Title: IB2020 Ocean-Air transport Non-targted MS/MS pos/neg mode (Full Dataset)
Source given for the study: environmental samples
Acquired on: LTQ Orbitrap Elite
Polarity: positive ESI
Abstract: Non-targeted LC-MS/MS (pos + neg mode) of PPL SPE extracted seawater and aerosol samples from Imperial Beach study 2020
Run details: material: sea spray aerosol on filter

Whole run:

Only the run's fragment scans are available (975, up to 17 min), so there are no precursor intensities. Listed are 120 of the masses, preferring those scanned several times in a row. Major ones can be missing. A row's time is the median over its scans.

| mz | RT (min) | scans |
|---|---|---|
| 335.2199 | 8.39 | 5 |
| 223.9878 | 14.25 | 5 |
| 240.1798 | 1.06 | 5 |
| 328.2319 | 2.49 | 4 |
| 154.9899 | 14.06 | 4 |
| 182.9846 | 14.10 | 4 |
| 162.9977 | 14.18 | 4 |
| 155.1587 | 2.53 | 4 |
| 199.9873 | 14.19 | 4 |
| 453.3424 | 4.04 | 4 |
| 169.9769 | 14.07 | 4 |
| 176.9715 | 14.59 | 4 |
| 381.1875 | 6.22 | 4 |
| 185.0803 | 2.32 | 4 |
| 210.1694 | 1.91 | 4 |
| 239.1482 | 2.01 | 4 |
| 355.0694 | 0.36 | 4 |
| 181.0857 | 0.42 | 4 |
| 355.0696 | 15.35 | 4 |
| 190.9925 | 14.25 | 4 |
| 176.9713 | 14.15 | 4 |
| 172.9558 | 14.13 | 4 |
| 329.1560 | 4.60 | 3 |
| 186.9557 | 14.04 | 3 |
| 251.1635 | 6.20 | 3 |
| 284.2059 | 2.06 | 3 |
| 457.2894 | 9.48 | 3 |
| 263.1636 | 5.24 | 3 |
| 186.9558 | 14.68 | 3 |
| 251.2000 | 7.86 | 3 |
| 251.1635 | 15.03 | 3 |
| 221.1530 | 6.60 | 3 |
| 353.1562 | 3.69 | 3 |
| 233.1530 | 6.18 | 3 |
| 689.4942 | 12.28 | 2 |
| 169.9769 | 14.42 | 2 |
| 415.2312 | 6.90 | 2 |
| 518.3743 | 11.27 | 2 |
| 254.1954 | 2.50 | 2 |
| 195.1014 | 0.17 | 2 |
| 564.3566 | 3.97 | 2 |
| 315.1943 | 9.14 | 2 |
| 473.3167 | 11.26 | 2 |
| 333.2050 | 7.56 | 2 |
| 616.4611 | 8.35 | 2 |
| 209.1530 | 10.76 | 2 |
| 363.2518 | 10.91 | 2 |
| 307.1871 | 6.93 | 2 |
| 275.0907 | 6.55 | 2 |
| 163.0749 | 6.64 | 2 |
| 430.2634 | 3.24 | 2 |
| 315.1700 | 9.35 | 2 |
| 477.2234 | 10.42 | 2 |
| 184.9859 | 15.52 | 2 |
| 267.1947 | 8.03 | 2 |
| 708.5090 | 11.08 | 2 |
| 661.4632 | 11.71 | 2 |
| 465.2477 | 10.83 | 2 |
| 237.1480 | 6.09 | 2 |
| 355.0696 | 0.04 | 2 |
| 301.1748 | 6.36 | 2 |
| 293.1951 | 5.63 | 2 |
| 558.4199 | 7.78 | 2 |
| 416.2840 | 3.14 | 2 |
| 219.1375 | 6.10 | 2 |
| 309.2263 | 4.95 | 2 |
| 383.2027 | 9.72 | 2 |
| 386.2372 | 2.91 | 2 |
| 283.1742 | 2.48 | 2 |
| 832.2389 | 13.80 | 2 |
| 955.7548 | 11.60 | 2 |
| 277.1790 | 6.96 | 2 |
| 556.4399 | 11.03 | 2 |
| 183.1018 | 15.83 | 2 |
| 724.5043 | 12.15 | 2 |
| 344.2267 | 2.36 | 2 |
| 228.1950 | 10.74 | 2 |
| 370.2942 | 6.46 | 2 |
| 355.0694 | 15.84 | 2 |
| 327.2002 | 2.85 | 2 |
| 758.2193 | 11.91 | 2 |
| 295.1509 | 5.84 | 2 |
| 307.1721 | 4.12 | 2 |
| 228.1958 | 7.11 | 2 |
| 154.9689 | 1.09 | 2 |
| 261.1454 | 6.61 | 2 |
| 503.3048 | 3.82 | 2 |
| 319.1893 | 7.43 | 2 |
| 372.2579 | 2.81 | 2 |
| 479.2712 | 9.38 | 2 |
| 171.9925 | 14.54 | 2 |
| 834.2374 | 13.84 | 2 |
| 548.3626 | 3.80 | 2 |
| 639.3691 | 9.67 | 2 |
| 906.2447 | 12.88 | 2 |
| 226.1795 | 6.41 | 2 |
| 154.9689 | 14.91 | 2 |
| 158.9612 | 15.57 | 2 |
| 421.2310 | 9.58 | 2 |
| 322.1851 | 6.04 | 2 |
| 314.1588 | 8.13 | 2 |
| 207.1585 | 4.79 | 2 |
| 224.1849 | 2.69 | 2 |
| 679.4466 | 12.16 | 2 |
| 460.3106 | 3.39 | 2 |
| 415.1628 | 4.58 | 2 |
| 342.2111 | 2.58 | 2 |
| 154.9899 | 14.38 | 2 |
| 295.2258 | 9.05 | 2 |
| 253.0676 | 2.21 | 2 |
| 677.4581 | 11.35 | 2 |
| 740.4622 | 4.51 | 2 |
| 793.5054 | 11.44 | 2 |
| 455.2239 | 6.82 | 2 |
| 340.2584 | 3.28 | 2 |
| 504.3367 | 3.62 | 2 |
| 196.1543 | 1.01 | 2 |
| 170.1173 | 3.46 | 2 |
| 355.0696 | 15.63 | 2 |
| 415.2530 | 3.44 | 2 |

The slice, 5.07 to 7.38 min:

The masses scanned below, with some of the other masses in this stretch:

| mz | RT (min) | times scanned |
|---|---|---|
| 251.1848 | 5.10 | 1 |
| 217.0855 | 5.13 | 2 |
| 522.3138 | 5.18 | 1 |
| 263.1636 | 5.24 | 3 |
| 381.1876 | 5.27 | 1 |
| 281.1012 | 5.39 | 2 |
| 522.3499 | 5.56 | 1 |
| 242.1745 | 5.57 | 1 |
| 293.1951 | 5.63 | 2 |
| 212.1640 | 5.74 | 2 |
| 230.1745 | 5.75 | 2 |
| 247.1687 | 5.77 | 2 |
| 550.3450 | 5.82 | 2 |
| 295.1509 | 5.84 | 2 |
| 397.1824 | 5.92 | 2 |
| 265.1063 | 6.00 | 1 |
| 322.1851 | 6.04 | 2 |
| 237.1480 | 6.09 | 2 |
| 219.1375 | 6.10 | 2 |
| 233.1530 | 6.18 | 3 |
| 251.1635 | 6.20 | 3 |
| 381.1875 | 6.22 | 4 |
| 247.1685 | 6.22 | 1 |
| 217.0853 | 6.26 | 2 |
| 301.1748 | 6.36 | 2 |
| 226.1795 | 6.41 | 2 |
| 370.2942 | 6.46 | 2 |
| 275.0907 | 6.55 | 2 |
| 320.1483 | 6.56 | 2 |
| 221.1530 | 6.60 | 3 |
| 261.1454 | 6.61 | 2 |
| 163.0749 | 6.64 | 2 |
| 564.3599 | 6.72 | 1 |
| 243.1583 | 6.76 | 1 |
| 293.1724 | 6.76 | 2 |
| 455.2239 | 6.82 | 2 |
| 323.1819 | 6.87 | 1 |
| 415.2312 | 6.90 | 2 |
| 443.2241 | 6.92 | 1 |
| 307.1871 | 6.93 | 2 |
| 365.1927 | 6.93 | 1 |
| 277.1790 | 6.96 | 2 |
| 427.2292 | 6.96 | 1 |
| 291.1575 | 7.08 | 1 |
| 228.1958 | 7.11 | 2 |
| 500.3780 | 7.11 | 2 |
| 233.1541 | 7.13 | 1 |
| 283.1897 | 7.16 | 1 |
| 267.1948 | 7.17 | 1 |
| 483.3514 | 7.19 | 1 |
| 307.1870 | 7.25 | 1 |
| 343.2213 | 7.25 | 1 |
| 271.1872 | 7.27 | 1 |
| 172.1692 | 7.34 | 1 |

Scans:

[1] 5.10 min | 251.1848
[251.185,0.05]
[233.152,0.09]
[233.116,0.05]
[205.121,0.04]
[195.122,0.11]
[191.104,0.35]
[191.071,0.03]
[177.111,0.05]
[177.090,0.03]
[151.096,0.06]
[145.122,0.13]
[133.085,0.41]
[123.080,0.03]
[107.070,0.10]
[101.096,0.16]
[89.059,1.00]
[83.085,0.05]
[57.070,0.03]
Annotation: Composition C12H27O5+; not identified further. (p = 1.00) Class: Organooxygen compounds.

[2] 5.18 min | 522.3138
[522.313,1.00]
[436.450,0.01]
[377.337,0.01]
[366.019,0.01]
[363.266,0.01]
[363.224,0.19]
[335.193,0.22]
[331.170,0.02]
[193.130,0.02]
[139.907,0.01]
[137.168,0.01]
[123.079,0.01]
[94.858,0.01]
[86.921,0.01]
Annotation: Likely formula C25H45N3O7 ([M+Na]+, ion C25H45N3NaO7+). Another ion of the same compound would help confirm this. (p = 0.74)

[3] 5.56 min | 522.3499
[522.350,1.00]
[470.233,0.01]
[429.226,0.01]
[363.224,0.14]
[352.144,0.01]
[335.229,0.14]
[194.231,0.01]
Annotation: Best ion formula, uncertain: C26H49N3NaO6+. (p = 0.51)

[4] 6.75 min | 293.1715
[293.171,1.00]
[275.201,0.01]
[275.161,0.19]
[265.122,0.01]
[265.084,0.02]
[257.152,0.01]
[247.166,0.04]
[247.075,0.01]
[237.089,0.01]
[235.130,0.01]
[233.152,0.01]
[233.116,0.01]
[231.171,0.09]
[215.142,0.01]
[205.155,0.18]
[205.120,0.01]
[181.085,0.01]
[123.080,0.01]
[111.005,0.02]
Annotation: Losses from the precursor: H2O to 275.161, CH2O2 to 247.166. Best ion formula, uncertain: C15H26NaO4+. May be an in-source fragment. (p = 0.85)

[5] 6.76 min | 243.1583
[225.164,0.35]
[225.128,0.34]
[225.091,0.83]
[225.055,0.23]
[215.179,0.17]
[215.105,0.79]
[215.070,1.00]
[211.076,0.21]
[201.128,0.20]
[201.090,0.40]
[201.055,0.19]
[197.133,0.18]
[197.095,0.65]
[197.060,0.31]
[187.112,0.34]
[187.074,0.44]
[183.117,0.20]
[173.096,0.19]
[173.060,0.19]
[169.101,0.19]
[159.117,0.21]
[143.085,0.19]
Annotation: Composition C13H23O4+; not identified further. Another ion of the same compound would help confirm this.

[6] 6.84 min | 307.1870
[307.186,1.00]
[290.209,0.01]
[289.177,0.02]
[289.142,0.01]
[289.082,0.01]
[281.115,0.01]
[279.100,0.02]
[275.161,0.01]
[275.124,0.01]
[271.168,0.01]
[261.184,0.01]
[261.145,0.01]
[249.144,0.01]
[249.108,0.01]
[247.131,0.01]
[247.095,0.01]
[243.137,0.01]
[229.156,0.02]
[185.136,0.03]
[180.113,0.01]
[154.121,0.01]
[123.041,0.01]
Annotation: Losses from the precursor: H2O to 289.177, CH4O to 275.161, C2H6O to 261.145. Best ion formula, uncertain: C16H28NaO4+.

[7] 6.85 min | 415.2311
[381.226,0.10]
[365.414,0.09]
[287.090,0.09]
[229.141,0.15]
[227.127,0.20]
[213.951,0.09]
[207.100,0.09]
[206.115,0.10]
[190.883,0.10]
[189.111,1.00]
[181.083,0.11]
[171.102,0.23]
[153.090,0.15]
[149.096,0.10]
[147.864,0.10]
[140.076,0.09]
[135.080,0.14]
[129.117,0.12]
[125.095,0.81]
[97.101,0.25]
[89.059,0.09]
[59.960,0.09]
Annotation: Small ions: 153.090 C9H13O2+, 135.080 C9H11O+, 125.095 C8H13O+, 97.101 C7H13+, 89.059 C4H9O2+. Candidate ion formulas, none certain: C21H35O8+ 0.54. The first would be C21H34O8 as [M+H]+. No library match.

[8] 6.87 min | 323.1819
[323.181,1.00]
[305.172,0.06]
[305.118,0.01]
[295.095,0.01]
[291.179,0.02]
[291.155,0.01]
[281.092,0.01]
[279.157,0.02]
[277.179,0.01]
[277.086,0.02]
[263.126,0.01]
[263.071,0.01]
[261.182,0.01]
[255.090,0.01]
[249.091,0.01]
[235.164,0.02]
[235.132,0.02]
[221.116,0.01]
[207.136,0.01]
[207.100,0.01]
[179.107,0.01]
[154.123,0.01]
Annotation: Losses from the precursor: CH4O to 291.155. Best ion formula, uncertain: C16H28NaO5+. A better scan would help confirm this.

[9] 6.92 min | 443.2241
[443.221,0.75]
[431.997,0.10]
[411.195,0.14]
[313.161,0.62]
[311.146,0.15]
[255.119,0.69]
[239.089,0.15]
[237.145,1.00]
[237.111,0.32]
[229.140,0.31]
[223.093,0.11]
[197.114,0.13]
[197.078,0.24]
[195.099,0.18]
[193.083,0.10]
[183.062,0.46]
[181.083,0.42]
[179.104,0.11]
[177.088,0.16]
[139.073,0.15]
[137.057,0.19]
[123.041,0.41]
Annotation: Likely formula C20H36O9 ([M+Na]+, ion C20H36NaO9+). (p = 0.76)

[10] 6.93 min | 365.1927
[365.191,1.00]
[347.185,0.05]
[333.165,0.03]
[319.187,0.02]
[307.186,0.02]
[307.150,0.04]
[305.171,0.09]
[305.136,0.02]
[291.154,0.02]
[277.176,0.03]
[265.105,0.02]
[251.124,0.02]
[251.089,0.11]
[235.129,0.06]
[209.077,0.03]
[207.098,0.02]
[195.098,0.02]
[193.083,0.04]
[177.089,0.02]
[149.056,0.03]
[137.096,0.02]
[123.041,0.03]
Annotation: Losses from the precursor: CH4O to 333.165, CH2O2 to 319.187, C2H4O2 to 305.171. Likely formula C18H30O6 ([M+Na]+, ion C18H30NaO6+). (p = 0.76)

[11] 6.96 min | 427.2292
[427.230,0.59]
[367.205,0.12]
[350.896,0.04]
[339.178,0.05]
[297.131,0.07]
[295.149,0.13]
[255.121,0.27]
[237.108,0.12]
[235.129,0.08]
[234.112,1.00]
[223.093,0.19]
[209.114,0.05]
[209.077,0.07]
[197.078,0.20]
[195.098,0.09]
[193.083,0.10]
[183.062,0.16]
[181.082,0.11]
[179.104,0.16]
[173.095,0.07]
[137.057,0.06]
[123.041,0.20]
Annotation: Composition C20H36NaO8+; not identified further. A better scan would help confirm this.

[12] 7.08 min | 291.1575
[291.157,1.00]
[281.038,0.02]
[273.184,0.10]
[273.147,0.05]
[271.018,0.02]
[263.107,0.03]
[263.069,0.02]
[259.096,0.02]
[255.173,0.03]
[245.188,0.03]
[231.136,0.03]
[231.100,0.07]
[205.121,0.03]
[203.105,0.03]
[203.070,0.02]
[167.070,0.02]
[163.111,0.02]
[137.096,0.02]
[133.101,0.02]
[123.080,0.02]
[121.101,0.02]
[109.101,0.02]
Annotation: Losses from the precursor: H2O to 273.147, C2H4O2 to 231.136. Best ion formula, uncertain: C17H23O4+. (p = 0.59)

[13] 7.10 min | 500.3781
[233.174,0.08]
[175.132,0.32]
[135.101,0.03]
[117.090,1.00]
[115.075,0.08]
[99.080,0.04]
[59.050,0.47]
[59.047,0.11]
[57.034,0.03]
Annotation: [M+NH4]+ of C24H50O9, probably PPG (8), CC(O)COC(C)COC(C)COC(C)COC(C)COC(C)COC(C)COC(C)CO. (p = 0.85). Class: Organooxygen compounds.
Ranked candidates for C24H50O9 [M+NH4]+: PPG (8), CC(O)COC(C)COC(C)COC(C)COC(C)COC(C)COC(C)COC(C)CO 85% | something else 15%

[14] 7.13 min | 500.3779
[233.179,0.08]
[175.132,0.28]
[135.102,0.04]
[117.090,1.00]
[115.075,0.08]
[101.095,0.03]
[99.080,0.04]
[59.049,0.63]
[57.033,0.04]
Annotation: [M+NH4]+ of C24H50O9, probably PPG (8), CC(O)COC(C)COC(C)COC(C)COC(C)COC(C)COC(C)COC(C)CO. (p = 0.72). Class: Organooxygen compounds.
Ranked candidates for C24H50O9 [M+NH4]+: PPG (8), CC(O)COC(C)COC(C)COC(C)COC(C)COC(C)COC(C)COC(C)CO 72% | CC(O)COC(C)COC(C)COC(C)COCC(C)OCC(C)OCC(C)OCC(C)O 6% | something else 22%

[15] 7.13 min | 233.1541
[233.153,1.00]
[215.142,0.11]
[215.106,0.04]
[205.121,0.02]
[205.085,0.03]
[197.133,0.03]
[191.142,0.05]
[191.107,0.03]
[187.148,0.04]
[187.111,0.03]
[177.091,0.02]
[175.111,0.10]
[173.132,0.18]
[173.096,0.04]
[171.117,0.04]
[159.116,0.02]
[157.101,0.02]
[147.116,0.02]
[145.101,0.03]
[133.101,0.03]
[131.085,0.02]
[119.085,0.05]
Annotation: Losses from the precursor: H2O to 215.142, 2 H2O to 197.133, CH2O2 to 187.148, C2H4O2 to 173.132. Small ions: 173.132 C13H17+, 171.117 C13H15+, 145.101 C11H13+, 133.101 C10H13+, 119.085 C9H11+. No confident formula. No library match.

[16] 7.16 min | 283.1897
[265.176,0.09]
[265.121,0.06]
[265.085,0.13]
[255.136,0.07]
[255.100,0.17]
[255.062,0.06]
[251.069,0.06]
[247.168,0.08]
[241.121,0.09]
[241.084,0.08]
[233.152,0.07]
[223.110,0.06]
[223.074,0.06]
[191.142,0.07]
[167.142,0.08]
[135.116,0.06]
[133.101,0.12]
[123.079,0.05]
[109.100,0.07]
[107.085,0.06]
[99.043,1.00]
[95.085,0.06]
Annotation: Likely formula C16H26O4 ([M+H]+, ion C16H27O4+). (p = 0.85)

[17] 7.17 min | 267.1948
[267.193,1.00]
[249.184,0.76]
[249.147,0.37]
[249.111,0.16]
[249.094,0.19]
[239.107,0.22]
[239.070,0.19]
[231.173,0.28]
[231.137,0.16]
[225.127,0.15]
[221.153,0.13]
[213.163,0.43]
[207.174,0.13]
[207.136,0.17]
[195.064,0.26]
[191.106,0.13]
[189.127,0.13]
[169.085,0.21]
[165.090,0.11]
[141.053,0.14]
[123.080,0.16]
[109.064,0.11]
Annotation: Losses from the precursor: H2O to 249.184, 2 H2O to 231.173, C2H6O to 221.153, 3 H2O to 213.163. Likely formula C16H26O3 ([M+H]+, ion C16H27O3+). (p = 0.83)

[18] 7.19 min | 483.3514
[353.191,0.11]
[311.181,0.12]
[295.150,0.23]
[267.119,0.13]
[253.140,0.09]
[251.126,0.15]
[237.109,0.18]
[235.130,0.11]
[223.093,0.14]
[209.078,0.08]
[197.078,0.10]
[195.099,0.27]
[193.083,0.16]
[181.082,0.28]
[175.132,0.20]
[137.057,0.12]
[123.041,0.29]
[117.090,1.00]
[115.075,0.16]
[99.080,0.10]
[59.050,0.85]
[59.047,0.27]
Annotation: [M+H]+ of C24H50O9; best candidate, uncertain: PPG (8), CC(O)COC(C)COC(C)COC(C)COC(C)COC(C)COC(C)COC(C)CO.

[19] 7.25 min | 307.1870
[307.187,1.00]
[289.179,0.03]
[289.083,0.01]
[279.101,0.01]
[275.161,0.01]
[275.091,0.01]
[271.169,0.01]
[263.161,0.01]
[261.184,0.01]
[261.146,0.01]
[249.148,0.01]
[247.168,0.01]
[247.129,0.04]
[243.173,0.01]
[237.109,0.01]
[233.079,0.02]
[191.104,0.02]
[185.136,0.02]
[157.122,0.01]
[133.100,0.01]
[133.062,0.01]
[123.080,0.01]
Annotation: Losses from the precursor: CH4O to 275.161. Best ion formula, uncertain: C16H28NaO4+. May be an in-source fragment.

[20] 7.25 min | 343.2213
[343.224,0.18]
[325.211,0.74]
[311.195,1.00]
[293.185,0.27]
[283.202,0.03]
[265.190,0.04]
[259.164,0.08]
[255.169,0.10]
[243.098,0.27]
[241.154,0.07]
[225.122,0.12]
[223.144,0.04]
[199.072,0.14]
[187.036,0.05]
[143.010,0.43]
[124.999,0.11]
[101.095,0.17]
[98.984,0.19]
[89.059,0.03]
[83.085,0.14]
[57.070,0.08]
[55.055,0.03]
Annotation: Losses from the precursor: H2O to 325.211, CH4O to 311.195. Best ion formula, uncertain: C17H31N2O5+. Another ion of the same compound would help confirm this. (p = 0.56)

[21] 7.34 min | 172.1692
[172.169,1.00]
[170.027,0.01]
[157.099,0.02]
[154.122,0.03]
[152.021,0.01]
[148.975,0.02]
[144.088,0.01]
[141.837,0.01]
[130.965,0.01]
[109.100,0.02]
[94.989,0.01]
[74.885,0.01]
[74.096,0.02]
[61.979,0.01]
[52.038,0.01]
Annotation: Best ion formula, uncertain: C10H22NO+. This spectrum alone may not be enough to confirm it.

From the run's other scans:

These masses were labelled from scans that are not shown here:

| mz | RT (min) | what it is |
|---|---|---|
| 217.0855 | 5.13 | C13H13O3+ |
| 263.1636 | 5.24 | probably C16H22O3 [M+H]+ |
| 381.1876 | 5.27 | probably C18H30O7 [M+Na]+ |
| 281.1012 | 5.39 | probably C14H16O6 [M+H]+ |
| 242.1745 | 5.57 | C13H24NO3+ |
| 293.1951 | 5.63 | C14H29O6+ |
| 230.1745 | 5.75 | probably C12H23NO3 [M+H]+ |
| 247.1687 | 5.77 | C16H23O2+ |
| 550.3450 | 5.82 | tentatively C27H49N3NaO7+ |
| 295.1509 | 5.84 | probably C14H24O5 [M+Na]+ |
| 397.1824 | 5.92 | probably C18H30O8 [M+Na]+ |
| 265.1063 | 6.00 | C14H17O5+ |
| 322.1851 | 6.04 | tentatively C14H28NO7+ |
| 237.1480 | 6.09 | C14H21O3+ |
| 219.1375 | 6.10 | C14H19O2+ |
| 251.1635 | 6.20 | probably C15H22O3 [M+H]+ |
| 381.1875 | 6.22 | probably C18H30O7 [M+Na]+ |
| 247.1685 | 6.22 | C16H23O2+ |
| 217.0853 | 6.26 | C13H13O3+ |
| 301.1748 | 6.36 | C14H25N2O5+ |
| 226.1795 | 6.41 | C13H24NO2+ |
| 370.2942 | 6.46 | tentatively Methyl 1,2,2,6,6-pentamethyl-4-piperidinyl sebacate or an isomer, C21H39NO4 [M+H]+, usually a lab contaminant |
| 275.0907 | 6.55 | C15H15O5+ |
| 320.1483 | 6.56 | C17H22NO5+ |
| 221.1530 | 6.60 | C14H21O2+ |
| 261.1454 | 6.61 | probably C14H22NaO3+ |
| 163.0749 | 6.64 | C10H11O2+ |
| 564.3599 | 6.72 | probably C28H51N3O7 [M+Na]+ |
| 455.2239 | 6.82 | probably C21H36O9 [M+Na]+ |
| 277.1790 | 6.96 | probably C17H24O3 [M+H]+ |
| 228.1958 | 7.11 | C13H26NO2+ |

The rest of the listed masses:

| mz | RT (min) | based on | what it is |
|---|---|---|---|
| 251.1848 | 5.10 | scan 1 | C12H27O5+ |
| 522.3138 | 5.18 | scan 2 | probably C25H45N3O7 [M+Na]+ |
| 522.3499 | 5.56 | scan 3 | tentatively C26H49N3NaO6+ |
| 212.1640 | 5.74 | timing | probably [M+H-H2O]+ of the molecule that gives 230.1745 (C12H23NO3) |
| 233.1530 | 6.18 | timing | probably [M+H-H2O]+ of the molecule that gives 251.1635 (C15H22O3) |
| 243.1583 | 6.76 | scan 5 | probably C13H23O4+ |
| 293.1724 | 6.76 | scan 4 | tentatively C15H26NaO4+ |
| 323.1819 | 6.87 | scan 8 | tentatively C16H28NaO5+ |
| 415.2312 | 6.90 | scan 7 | unassigned |
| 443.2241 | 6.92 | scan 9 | probably C20H36O9 [M+Na]+ |
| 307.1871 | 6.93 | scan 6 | tentatively C16H28NaO4+ |
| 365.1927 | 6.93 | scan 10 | probably C18H30O6 [M+Na]+ |
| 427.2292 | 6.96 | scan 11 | probably C20H36NaO8+ |
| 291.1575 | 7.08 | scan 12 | tentatively C17H23O4+ |
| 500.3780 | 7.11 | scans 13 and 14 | likely PPG (8), C24H50O9 [M+NH4]+, usually a lab contaminant |
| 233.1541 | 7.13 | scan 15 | unassigned |
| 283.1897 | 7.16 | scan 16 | probably C16H26O4 [M+H]+ |
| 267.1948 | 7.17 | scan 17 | probably C16H26O3 [M+H]+ |
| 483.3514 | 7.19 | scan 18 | tentatively PPG (8), C24H50O9 [M+H]+, usually a lab contaminant |
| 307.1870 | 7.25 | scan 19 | tentatively C16H28NaO4+ |
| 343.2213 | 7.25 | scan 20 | tentatively C17H31N2O5+ |
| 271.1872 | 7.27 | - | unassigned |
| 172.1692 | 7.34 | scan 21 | tentatively C10H22NO+ |

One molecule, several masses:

- At 5.75 min, 2 masses probably come from one molecule, C12H23NO3: 230.1745 [M+H]+ and 212.1640 [M+H-H2O]+.
- At 6.20 min, 2 masses probably come from one molecule, C15H22O3: 251.1635 [M+H]+ and 233.1530 [M+H-H2O]+.